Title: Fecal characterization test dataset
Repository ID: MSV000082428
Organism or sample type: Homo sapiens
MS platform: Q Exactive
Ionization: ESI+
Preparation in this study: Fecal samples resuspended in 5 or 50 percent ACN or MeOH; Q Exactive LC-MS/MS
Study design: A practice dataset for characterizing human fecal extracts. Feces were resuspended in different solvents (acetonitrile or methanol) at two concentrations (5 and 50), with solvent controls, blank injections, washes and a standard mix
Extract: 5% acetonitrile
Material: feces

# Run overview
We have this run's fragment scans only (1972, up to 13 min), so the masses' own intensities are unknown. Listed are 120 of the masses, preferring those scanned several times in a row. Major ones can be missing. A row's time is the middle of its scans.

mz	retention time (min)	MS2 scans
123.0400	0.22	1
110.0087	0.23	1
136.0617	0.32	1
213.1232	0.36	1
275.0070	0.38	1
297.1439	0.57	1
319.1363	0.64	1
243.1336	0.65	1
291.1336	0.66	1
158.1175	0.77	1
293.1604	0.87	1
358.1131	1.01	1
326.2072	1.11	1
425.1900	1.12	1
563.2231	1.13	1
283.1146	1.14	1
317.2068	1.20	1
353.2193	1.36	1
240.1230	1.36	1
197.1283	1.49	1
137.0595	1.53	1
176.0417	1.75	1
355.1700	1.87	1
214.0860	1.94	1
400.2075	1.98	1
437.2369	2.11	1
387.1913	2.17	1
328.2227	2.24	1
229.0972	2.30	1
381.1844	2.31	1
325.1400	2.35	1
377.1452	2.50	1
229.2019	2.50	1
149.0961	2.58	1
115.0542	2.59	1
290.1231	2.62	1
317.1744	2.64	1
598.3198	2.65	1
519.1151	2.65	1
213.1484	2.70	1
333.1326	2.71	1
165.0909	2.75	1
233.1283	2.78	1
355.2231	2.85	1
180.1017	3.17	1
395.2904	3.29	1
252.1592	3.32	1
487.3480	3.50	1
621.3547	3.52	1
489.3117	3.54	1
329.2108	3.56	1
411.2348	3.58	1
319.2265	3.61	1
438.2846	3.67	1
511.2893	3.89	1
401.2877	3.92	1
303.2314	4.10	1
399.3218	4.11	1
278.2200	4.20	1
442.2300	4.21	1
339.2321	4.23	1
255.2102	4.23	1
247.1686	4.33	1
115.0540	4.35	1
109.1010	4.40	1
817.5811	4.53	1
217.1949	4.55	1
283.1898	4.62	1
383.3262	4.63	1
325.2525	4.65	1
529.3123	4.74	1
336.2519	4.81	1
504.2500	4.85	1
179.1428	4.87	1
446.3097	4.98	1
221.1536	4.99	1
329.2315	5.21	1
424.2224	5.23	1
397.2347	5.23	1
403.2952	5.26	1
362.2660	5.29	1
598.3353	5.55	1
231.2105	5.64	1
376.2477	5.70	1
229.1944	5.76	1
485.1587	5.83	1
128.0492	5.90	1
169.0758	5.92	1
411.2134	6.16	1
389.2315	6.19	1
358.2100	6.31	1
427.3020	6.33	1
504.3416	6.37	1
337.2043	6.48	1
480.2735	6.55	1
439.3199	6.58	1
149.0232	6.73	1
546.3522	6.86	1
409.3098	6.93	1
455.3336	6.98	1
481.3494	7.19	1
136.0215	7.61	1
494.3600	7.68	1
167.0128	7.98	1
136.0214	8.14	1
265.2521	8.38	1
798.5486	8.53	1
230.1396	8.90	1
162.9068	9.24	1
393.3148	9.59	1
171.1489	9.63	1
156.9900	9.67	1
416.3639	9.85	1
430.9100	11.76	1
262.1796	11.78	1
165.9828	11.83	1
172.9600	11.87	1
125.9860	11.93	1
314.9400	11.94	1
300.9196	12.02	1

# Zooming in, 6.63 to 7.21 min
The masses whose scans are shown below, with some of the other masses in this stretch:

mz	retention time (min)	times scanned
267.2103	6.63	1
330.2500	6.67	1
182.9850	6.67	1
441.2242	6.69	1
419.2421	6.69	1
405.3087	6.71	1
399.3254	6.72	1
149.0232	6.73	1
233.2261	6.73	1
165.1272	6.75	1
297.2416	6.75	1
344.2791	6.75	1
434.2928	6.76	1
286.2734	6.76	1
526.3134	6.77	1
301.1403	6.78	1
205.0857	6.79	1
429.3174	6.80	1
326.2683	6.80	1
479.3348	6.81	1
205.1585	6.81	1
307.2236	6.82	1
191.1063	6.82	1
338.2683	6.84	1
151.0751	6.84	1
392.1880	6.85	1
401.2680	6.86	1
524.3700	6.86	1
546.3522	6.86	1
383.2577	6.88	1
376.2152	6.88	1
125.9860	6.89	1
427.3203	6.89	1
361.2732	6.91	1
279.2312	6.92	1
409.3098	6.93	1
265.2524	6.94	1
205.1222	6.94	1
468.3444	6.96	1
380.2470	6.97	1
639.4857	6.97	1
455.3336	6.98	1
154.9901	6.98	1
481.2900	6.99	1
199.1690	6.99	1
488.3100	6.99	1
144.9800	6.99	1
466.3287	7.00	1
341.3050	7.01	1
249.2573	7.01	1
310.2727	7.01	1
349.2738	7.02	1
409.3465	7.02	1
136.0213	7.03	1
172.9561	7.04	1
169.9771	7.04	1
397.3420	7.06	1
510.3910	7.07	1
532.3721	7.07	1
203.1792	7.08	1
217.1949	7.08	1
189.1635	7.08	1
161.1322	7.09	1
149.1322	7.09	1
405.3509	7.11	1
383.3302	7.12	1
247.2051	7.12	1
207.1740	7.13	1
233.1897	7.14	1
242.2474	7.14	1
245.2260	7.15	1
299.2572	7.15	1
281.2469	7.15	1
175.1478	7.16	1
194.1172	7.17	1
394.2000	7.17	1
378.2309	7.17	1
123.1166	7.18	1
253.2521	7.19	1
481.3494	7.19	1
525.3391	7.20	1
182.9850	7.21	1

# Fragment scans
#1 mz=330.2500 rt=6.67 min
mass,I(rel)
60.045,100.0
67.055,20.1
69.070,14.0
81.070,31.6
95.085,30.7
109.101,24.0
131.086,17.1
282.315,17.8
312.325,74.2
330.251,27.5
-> Fragments with one fitting formula: 109.101 C8H13+, 95.085 C7H11+, 81.070 C6H9+, 69.070 C5H9+, 67.055 C5H7+, 60.045 C2H6NO+.

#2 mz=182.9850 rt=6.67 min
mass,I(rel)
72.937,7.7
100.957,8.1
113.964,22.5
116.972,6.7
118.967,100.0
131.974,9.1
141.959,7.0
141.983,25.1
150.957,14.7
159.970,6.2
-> Reads as inorganic or metal-containing ion.

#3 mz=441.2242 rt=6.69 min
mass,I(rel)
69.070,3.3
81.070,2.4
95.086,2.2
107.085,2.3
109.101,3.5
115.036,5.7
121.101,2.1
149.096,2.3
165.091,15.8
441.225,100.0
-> Likely formula C24H34O6 ([M+Na]+, ion C24H34NaO6+).
Peak assignments: 69.070: C5H9+; 81.070: C6H9+; 95.086: C7H11+; 107.085: C8H11+; 109.101: C8H13+; 115.036: C3H8NaO3+; 121.101: C9H13+; 149.096: C10H13O+; 165.091: C10H13O2+; 441.225: C24H34NaO6+ (precursor)

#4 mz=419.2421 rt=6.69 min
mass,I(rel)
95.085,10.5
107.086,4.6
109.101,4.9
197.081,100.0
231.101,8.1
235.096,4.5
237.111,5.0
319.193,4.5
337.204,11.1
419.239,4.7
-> Appears at about the same time as scan 3, and the two masses fit one molecule, C24H34O6, as [M+Na]+ there and [M+H]+ here. The ion is then C24H35O6+.
Chance of each structure for C24H34O6 [M+H]+: 11% COC1=C(OC)C(=O)C(CC=C(C)CCC=C(C)CCCC(C)C(=O)O)=C(C)C1=O (in silico); 89% other
Peak assignments: 95.085: C7H11+; 107.086: C8H11+; 109.101: C8H13+; 197.081: C10H13O4+; 231.101: C14H15O3+; 235.096: C13H15O4+; 237.111: C13H17O4+; 419.239: C24H35O6+ (precursor)

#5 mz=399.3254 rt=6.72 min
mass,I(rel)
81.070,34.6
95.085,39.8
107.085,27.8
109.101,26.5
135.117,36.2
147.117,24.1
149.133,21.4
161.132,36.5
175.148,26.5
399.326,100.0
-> The ion is C27H43O2+.
Peak assignments: 81.070: C6H9+; 95.085: C7H11+; 107.085: C8H11+; 109.101: C8H13+; 135.117: C10H15+; 147.117: C11H15+; 149.133: C11H17+; 161.132: C12H17+; 175.148: C13H19+; 399.326: C27H43O2+ (precursor)

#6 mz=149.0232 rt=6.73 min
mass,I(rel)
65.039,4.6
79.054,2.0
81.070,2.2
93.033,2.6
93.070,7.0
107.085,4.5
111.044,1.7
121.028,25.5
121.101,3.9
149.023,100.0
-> The ion is C8H5O3+.
Peak assignments: 65.039: C5H5+ loss of C3O3; 93.033: C6H5O+ loss of C2O2; 121.028: C7H5O2+ loss of CO; 149.023: C8H5O3+ (precursor)

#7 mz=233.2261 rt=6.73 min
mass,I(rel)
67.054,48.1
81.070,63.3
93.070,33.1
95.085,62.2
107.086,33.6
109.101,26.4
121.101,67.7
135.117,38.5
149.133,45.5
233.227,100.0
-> The ion is C17H29+.
Peak assignments: 67.054: C5H7+; 81.070: C6H9+; 93.070: C7H9+; 95.085: C7H11+; 107.086: C8H11+; 109.101: C8H13+; 121.101: C9H13+; 135.117: C10H15+ loss of C7H14; 149.133: C11H17+ loss of C6H12; 233.227: C17H29+ (precursor)

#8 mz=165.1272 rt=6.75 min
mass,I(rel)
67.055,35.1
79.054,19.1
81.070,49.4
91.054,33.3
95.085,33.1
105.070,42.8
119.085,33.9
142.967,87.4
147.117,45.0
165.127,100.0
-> The ion is C11H17O+.
Peak assignments: 67.055: C5H7+ loss of C6H10O; 79.054: C6H7+ loss of C5H10O; 81.070: C6H9+ loss of C5H8O; 91.054: C7H7+ loss of C4H10O; 95.085: C7H11+ loss of C4H6O; 105.070: C8H9+ loss of C3H8O; 119.085: C9H11+ loss of C2H6O; 147.117: C11H15+ loss of H2O; 165.127: C11H17O+ (precursor)

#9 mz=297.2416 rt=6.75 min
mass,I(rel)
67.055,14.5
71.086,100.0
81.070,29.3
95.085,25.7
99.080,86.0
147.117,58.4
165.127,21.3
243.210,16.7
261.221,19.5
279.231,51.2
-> The ion is C18H33O3+.
Peak assignments: 67.055: C5H7+; 71.086: C5H11+; 81.070: C6H9+; 95.085: C7H11+; 99.080: C6H11O+; 147.117: C11H15+; 165.127: C11H17O+; 243.210: C18H27+ loss of 3 H2O; 261.221: C18H29O+ loss of 2 H2O; 279.231: C18H31O2+ loss of H2O

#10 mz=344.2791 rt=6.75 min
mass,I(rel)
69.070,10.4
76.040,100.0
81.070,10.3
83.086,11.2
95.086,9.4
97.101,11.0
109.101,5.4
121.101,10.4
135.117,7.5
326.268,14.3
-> The ion is C19H38NO4+.
Peak assignments: 69.070: C5H9+; 76.040: C2H6NO2+; 81.070: C6H9+; 83.086: C6H11+; 95.086: C7H11+; 97.101: C7H13+; 109.101: C8H13+; 121.101: C9H13+; 135.117: C10H15+; 326.268: C19H36NO3+ loss of H2O

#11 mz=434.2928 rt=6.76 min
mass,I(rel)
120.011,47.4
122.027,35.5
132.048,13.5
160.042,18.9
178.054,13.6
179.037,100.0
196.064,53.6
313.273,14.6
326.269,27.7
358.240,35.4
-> Tentatively CCCCCCCCCCCCCCCC(=O)NC(CSCC(O)CO)C(=O)O or a related isomer (C22H43NO5S, [M+H]+). Likely class: Carboxylic acids and derivatives.
Peak assignments: 120.011: C3H6NO2S+; 122.027: C3H8NO2S+; 132.048: C5H10NOS+; 160.042: C6H10NO2S+; 178.054: C6H12NO3S+; 179.037: C6H11O4S+; 196.064: C6H14NO4S+; 313.273: C19H37O3+; 326.269: C19H36NO3+; 358.240: C19H36NO3S+ loss of C3H8O2

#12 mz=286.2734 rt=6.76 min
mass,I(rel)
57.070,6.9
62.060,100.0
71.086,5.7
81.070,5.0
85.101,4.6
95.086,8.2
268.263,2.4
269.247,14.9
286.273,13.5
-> Neutral formula C17H35NO2 ([M+H]+); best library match Pentadecanoyl Ethanolamide, SMILES C(CCCCCCCC)CCCCCC(=O)NCCO. Branching and double-bond position are not determined by this spectrum.
Peak assignments: 57.070: C4H9+; 62.060: C2H8NO+; 71.086: C5H11+; 81.070: C6H9+; 85.101: C6H13+; 95.086: C7H11+; 268.263: C17H34NO+ loss of H2O; 269.247: C17H33O2+ loss of NH3; 286.273: C17H36NO2+ (precursor)

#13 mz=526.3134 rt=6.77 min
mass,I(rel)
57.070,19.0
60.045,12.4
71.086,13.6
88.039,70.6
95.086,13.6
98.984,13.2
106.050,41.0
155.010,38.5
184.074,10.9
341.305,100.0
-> A weak lead: LPS 18:0, C24H48NO9P, [M+H]+.
Peak assignments: 57.070: C4H9+; 60.045: C2H6NO+; 71.086: C5H11+; 88.039: C3H6NO2+; 95.086: C7H11+; 98.984: H4O4P+; 106.050: C3H8NO3+; 155.010: C3H8O5P+; 184.074: C5H15NO4P+; 341.305: C21H41O3+

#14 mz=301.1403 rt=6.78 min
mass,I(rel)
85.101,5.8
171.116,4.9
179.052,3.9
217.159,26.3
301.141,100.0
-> The ion is C16H22NaO4+.
Chance of each structure for C16H22O4 [M+Na]+: 27% Dibutyl phthalate, CCCCOC(=O)c1ccccc1C(=O)OCCCC; 73% other
Peak assignments: 85.101: C6H13+; 171.116: C13H15+; 217.159: C15H21O+ loss of CHNaO3; 301.141: C16H22NaO4+ (precursor)

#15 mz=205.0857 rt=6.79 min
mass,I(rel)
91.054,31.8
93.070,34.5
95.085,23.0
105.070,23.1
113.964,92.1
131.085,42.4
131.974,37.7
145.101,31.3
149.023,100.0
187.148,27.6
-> The ion is C12H13O3+. A better scan would help confirm this.
Chance of each structure for C12H14O4 [M+H-H2O]+: 18% Monobutyl phthalate, CCCCOC(=O)c1ccccc1C(=O)O; 8% Diethyl phthalate, CCOC(=O)c1ccccc1C(=O)OCC; 74% other
Peak assignments: 91.054: C7H7+; 93.070: C7H9+; 105.070: C8H9+; 131.085: C10H11+ loss of C2H2O3; 149.023: C8H5O3+ loss of C4H8

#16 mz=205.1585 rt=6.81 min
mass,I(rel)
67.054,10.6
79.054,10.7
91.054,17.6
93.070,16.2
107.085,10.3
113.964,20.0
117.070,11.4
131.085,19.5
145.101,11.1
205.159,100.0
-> The ion is C14H21O+.
Peak assignments: 67.054: C5H7+; 79.054: C6H7+; 91.054: C7H7+; 93.070: C7H9+; 107.085: C8H11+ loss of C6H10O; 117.070: C9H9+ loss of C5H12O; 131.085: C10H11+ loss of C4H10O; 145.101: C11H13+ loss of C3H8O; 205.159: C14H21O+ (precursor)

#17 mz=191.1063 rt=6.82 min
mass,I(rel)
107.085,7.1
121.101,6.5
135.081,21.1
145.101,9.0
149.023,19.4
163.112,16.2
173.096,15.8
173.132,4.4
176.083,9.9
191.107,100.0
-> Likely formula C12H14O2 ([M+H]+, ion C12H15O2+).
Peak assignments: 107.085: C8H11+ loss of C4H4O2; 121.101: C9H13+ loss of C3H2O2; 135.081: C9H11O+ loss of C3H4O; 145.101: C11H13+ loss of CH2O2; 163.112: C11H15O+ loss of CO; 173.096: C12H13O+ loss of H2O; 176.083: C11H12O2+•; 191.107: C12H15O2+ (precursor)

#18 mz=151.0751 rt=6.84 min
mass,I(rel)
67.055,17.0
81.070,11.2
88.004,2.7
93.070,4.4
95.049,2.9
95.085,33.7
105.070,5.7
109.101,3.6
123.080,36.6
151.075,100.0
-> The ion is C9H11O2+. Possibly formed in the source.
Peak assignments: 67.055: C5H7+ loss of C4H4O2; 81.070: C6H9+ loss of C3H2O2; 93.070: C7H9+ loss of C2H2O2; 95.049: C6H7O+ loss of C3H4O; 95.085: C7H11+ loss of C2O2; 105.070: C8H9+ loss of CH2O2; 123.080: C8H11O+ loss of CO; 151.075: C9H11O2+ (precursor)

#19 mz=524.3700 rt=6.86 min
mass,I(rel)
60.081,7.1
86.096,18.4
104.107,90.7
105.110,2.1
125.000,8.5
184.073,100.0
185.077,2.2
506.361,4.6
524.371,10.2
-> Fragments are those of a lysophosphatidylcholine. Mass fits LPC 18:0, C26H54NO7P, as [M+H]+.
Peak assignments: 60.081: C3H10N+; 86.096: C5H12N+; 104.107: C5H14NO+; 125.000: C2H6O4P+; 184.073: C5H15NO4P+; 506.361: C26H53NO6P+ loss of H2O; 524.371: C26H55NO7P+ (precursor)

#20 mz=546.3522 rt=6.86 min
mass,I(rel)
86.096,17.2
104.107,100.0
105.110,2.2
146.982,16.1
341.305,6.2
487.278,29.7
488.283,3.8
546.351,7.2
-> Appears at about the same time as scan 19, and together they fit one molecule, C26H54NO7P, as [M+H]+ there and [M+Na]+ here. So this ion is probably C26H54NNaO7P+.
Peak assignments: 86.096: C5H12N+; 104.107: C5H14NO+; 146.982: C2H5NaO4P+; 341.305: C21H41O3+; 487.278: C23H45NaO7P+ loss of C3H9N; 546.351: C26H54NNaO7P+ (precursor)

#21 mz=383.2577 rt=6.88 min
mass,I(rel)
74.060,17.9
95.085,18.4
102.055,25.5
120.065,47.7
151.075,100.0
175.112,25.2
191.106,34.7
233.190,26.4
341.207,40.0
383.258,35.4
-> Best ion formula, uncertain: C25H35O3+. Likely class: Prenol lipids.
Peak assignments: 95.085: C7H11+; 151.075: C9H11O2+; 175.112: C12H15O+; 191.106: C12H15O2+; 233.190: C16H25O+; 383.258: C25H35O3+ (precursor)

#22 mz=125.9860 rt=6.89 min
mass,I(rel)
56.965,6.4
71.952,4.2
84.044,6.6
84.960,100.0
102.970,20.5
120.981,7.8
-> Probably not a sample metabolite as such: calcium adduct ion, CaC3H4NO2+.

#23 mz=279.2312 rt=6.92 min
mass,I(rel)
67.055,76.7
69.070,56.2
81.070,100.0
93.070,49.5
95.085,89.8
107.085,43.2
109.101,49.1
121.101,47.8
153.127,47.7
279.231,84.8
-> The ion is C18H31O2+. Likely class: Fatty Acyls.
Peak assignments: 67.055: C5H7+; 69.070: C5H9+; 81.070: C6H9+; 93.070: C7H9+; 95.085: C7H11+; 107.085: C8H11+; 109.101: C8H13+; 121.101: C9H13+; 153.127: C10H17O+; 279.231: C18H31O2+ (precursor)

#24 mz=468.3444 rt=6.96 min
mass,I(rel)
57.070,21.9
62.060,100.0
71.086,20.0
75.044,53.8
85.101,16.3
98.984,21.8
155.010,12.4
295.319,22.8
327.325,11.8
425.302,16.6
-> Probably LPE O-18:0, C23H50NO6P, as [M+H]+.
Peak assignments: 57.070: C4H9+; 62.060: C2H8NO+; 71.086: C5H11+; 75.044: C3H7O2+; 85.101: C6H13+; 98.984: H4O4P+; 155.010: C3H8O5P+; 327.325: C21H43O2+; 425.302: C21H46O6P+ loss of C2H5N

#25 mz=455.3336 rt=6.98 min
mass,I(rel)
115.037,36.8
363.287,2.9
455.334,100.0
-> Likely formula C24H48O6 ([M+Na]+, ion C24H48NaO6+).
Peak assignments: 115.037: C3H8NaO3+; 363.287: C21H40NaO3+ loss of C3H8O3; 455.334: C24H48NaO6+ (precursor)

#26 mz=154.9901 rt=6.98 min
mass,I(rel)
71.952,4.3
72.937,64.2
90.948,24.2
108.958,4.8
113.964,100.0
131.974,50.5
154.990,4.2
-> Reads as inorganic or metal-containing ion.

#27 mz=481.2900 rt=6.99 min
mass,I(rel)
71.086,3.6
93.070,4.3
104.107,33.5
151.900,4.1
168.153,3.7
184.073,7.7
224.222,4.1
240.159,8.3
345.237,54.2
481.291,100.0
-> Fragments with one fitting formula: 104.107 C5H14NO+, 93.070 C7H9+, 71.086 C5H11+. Commonly read as 104.107 (choline), though other structures fit.

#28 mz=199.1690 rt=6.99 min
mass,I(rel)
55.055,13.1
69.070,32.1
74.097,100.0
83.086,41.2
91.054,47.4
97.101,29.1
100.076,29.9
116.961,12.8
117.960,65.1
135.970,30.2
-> Likely formula C12H22O2 ([M+H]+, ion C12H23O2+). Some main peaks are unassigned, so the spectrum may be mixed.

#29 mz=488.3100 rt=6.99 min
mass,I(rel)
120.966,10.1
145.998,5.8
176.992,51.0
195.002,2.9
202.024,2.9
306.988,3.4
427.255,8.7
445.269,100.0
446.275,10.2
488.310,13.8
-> Probably LPE O-18:1, C23H48NO6P, as [M+Na]+.
Peak assignments: 145.998: C2H6NNaO3P+; 176.992: C3H7NaO5P+; 445.269: C21H43NaO6P+ loss of C2H5N; 488.310: C23H48NNaO6P+ (precursor)

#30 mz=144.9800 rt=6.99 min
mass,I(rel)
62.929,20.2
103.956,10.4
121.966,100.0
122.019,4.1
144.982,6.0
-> Reads as inorganic or metal-containing ion. A better scan would help confirm this.

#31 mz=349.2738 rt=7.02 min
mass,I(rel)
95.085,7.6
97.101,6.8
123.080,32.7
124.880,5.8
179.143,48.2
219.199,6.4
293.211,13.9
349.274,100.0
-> Tentatively 12,15-Epoxy-13,14-dimethyleicosa-10,12,14-trienoic acid, CCCCCc1oc(C=CCCCCCCCCC(=O)O)c(C)c1C or a related isomer (C22H36O3, [M+H]+).
Chance of each structure for C22H36O3 [M+H]+: 28% 12,15-Epoxy-13,14-dimethyleicosa-10,12,14-trienoic acid, CCCCCc1oc(C=CCCCCCCCCC(=O)O)c(C)c1C; 72% other
Peak assignments: 95.085: C7H11+; 97.101: C7H13+; 123.080: C8H11O+; 179.143: C12H19O+; 293.211: C18H29O3+ loss of C4H8; 349.274: C22H37O3+ (precursor)

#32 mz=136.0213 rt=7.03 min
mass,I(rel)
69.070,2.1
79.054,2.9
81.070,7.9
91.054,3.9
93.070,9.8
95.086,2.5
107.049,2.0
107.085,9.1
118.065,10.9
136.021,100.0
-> Unassigned.

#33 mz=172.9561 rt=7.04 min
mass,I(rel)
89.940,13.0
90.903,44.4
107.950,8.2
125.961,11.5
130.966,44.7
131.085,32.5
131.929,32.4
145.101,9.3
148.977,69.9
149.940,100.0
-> Reads as inorganic or metal-containing ion.

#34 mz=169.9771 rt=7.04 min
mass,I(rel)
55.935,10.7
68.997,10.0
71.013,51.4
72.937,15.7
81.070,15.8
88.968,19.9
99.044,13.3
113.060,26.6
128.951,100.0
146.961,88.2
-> Probably not a sample metabolite as such: iron adduct ion, FeC4H6N2O2+.

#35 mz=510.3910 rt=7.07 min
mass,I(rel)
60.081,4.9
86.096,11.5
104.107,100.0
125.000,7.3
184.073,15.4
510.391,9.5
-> LPC O-18:0, C26H56NO6P, [M+H]+ (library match).
Peak assignments: 60.081: C3H10N+; 86.096: C5H12N+; 104.107: C5H14NO+; 125.000: C2H6O4P+; 184.073: C5H15NO4P+; 510.391: C26H57NO6P+ (precursor)

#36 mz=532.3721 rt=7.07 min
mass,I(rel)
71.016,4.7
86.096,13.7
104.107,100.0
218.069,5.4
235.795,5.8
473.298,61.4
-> Appears at about the same time as scan 35, and together they fit one molecule, C26H56NO6P, as [M+H]+ there and [M+Na]+ here. Probably LPC O-18:0, C26H56NO6P, as [M+Na]+.
Peak assignments: 86.096: C5H12N+; 104.107: C5H14NO+; 473.298: C23H47NaO6P+ loss of C3H9N

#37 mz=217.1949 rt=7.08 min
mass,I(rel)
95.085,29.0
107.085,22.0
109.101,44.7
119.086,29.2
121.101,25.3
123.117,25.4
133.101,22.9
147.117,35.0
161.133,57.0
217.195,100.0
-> The ion is C16H25+.
Peak assignments: 95.085: C7H11+; 107.085: C8H11+; 109.101: C8H13+; 119.086: C9H11+ loss of C7H14; 121.101: C9H13+ loss of C7H12; 123.117: C9H15+ loss of C7H10; 133.101: C10H13+ loss of C6H12; 147.117: C11H15+ loss of C5H10; 161.133: C12H17+ loss of C4H8; 217.195: C16H25+ (precursor)

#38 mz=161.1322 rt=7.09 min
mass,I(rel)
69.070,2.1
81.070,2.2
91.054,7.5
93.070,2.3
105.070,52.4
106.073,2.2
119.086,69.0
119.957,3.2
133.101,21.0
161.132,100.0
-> The ion is C12H17+.
Peak assignments: 91.054: C7H7+ loss of C5H10; 105.070: C8H9+ loss of C4H8; 119.086: C9H11+ loss of C3H6; 133.101: C10H13+ loss of C2H4; 161.132: C12H17+ (precursor)

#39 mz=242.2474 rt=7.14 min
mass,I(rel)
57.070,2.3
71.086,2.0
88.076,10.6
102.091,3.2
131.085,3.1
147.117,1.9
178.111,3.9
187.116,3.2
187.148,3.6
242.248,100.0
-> Likely formula C15H31NO ([M+H]+, ion C15H32NO+).
Chance of each structure for C15H31NO [M+H]+: 37% Pentadecanamide, CCCCCCCCCCCCCCC(N)=O; 5% 4-undecylmorpholine, CCCCCCCCCCCN1CCOCC1; 58% other
Peak assignments: 57.070: C4H9+; 71.086: C5H11+; 88.076: C4H10NO+; 102.091: C5H12NO+; 242.248: C15H32NO+ (precursor)

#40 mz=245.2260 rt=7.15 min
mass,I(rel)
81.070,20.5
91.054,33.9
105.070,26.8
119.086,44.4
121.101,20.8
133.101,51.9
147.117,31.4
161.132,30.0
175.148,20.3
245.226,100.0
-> The ion is C18H29+.
Peak assignments: 81.070: C6H9+; 91.054: C7H7+; 105.070: C8H9+; 119.086: C9H11+; 121.101: C9H13+; 133.101: C10H13+; 147.117: C11H15+ loss of C7H14; 161.132: C12H17+ loss of C6H12; 175.148: C13H19+ loss of C5H10; 245.226: C18H29+ (precursor)

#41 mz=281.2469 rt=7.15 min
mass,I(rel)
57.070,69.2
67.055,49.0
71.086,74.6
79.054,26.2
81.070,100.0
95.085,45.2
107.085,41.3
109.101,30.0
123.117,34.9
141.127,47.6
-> The ion is C18H33O2+. Likely class: Fatty Acyls.
Peak assignments: 57.070: C4H9+; 67.055: C5H7+; 71.086: C5H11+; 79.054: C6H7+; 81.070: C6H9+; 95.085: C7H11+; 107.085: C8H11+; 109.101: C8H13+; 123.117: C9H15+; 141.127: C9H17O+

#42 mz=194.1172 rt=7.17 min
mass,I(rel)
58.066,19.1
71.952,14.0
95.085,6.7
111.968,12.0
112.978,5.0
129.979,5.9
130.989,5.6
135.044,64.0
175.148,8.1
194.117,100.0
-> Likely formula C11H16NO2 ([M]+, ion C11H16NO2+).
Chance of each structure for C11H16NO2 [M]+: 48% (4-carboxyphenyl)methyl-trimethylazanium, C[N+](C)(C)Cc1ccc(C(=O)O)cc1; 3% (3-carboxyphenyl)methyl-trimethylazanium, C[N+](C)(C)Cc1cccc(C(=O)O)c1; 49% other
Peak assignments: 58.066: C3H8N+; 95.085: C7H11+ loss of C4H5NO2; 135.044: C8H7O2+ loss of C3H9N; 194.117: C11H16NO2+ (precursor)

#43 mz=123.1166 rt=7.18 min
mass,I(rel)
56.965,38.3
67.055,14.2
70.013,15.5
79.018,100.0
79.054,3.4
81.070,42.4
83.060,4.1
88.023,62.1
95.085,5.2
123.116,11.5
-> Best ion formula, uncertain: C9H15+. Some main peaks are unassigned, so the spectrum may be mixed.

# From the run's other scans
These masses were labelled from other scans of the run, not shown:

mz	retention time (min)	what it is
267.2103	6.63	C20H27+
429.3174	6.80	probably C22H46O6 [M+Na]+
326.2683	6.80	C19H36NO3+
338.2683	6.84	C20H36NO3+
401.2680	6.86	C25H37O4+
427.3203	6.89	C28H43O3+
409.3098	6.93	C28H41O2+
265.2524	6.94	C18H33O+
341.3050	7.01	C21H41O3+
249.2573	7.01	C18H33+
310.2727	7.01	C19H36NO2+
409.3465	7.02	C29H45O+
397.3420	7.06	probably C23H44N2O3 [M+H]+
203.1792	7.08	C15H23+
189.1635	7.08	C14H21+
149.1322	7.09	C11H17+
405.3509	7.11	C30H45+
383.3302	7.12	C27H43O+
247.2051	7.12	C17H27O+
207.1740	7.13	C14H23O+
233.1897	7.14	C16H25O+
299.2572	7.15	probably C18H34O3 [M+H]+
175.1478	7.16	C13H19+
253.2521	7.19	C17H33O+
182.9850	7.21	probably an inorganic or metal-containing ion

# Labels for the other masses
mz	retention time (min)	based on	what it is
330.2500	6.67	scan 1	unassigned
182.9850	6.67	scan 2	probably an inorganic or metal-containing ion
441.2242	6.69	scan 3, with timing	probably [M+Na]+ of the molecule that gives 419.2421 (C24H34O6)
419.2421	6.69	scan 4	probably C24H34O6 [M+H]+
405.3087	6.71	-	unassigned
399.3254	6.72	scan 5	C27H43O2+
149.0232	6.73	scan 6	C8H5O3+
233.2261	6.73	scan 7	C17H29+
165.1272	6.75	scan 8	C11H17O+
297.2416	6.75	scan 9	C18H33O3+
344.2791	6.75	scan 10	C19H38NO4+
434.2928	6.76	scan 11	tentatively CCCCCCCCCCCCCCCC(=O)NC(CSCC(O)CO)C(=O)O or an isomer, C22H43NO5S [M+H]+
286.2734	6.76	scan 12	putatively Pentadecanoyl Ethanolamide or an isomer, C17H35NO2 [M+H]+
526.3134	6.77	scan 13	tentatively LPS 18:0, C24H48NO9P [M+H]+
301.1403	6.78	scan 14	C16H22NaO4+
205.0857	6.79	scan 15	probably C12H13O3+
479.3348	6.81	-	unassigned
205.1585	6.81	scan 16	C14H21O+
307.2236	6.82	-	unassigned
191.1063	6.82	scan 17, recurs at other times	probably C12H14O2 [M+H]+ (perhaps background, or a peak's tail)
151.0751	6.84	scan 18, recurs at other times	C9H11O2+ (perhaps background, or a peak's tail)
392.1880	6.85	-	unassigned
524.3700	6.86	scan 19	LPC 18:0, C26H54NO7P [M+H]+
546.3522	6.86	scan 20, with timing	probably [M+Na]+ of the molecule that gives 524.3700 (LPC 18:0)
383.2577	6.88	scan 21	tentatively C25H35O3+
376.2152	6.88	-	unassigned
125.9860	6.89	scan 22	probably a calcium adduct ion
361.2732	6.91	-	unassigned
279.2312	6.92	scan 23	C18H31O2+
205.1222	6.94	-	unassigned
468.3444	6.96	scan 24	likely LPE O-18:0, C23H50NO6P [M+H]+
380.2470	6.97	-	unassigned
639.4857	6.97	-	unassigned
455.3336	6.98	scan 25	probably C24H48O6 [M+Na]+
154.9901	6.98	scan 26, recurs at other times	probably an inorganic or metal-containing ion (perhaps background, or a peak's tail)
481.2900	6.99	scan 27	unassigned
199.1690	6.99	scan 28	probably C12H22O2 [M+H]+ (the spectrum may be mixed)
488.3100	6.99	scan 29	likely LPE O-18:1, C23H48NO6P [M+Na]+
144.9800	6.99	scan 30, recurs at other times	probably an inorganic or metal-containing ion (perhaps background, or a peak's tail)
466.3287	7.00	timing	probably [M+H]+ of the molecule that gives 488.3100 (likely LPE O-18:1)
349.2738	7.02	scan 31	tentatively 12,15-Epoxy-13,14-dimethyleicosa-10,12,14-trienoic acid or an isomer, C22H36O3 [M+H]+
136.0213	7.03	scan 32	unassigned
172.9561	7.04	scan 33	probably an inorganic or metal-containing ion
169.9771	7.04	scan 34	probably an iron adduct ion
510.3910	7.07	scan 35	putatively LPC O-18:0, C26H56NO6P [M+H]+
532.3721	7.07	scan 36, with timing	probably [M+Na]+ of the molecule that gives 510.3910 (putatively LPC O-18:0)
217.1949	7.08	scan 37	C16H25+
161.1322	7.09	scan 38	C12H17+
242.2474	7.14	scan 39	probably C15H31NO [M+H]+
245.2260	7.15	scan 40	C18H29+
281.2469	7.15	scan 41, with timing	probably [M+H-H2O]+ of the molecule that gives 299.2572 (C18H34O3)
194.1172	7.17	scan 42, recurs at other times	probably C11H16NO2 [M]+ (perhaps background, or a peak's tail)
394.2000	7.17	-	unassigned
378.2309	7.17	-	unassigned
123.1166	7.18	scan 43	tentatively C9H15+ (the spectrum may be mixed)
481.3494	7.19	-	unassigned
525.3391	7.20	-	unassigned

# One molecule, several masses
- At 6.69 min, 2 masses probably come from one molecule, C24H34O6: 419.2421 [M+H]+ and 441.2242 [M+Na]+.
- At 6.86 min, 2 masses probably come from one molecule, LPC 18:0 (C26H54NO7P): 524.3700 [M+H]+ and 546.3522 [M+Na]+.
- At 6.99 min, 2 masses probably come from one molecule, likely LPE O-18:1 (C23H48NO6P): 488.3100 [M+Na]+ and 466.3287 [M+H]+.
- At 7.07 min, 2 masses probably come from one molecule, putatively LPC O-18:0 (C26H56NO6P): 510.3910 [M+H]+ and 532.3721 [M+Na]+.
- At 7.15 min, 2 masses probably come from one molecule, C18H34O3: 299.2572 [M+H]+ and 281.2469 [M+H-H2O]+.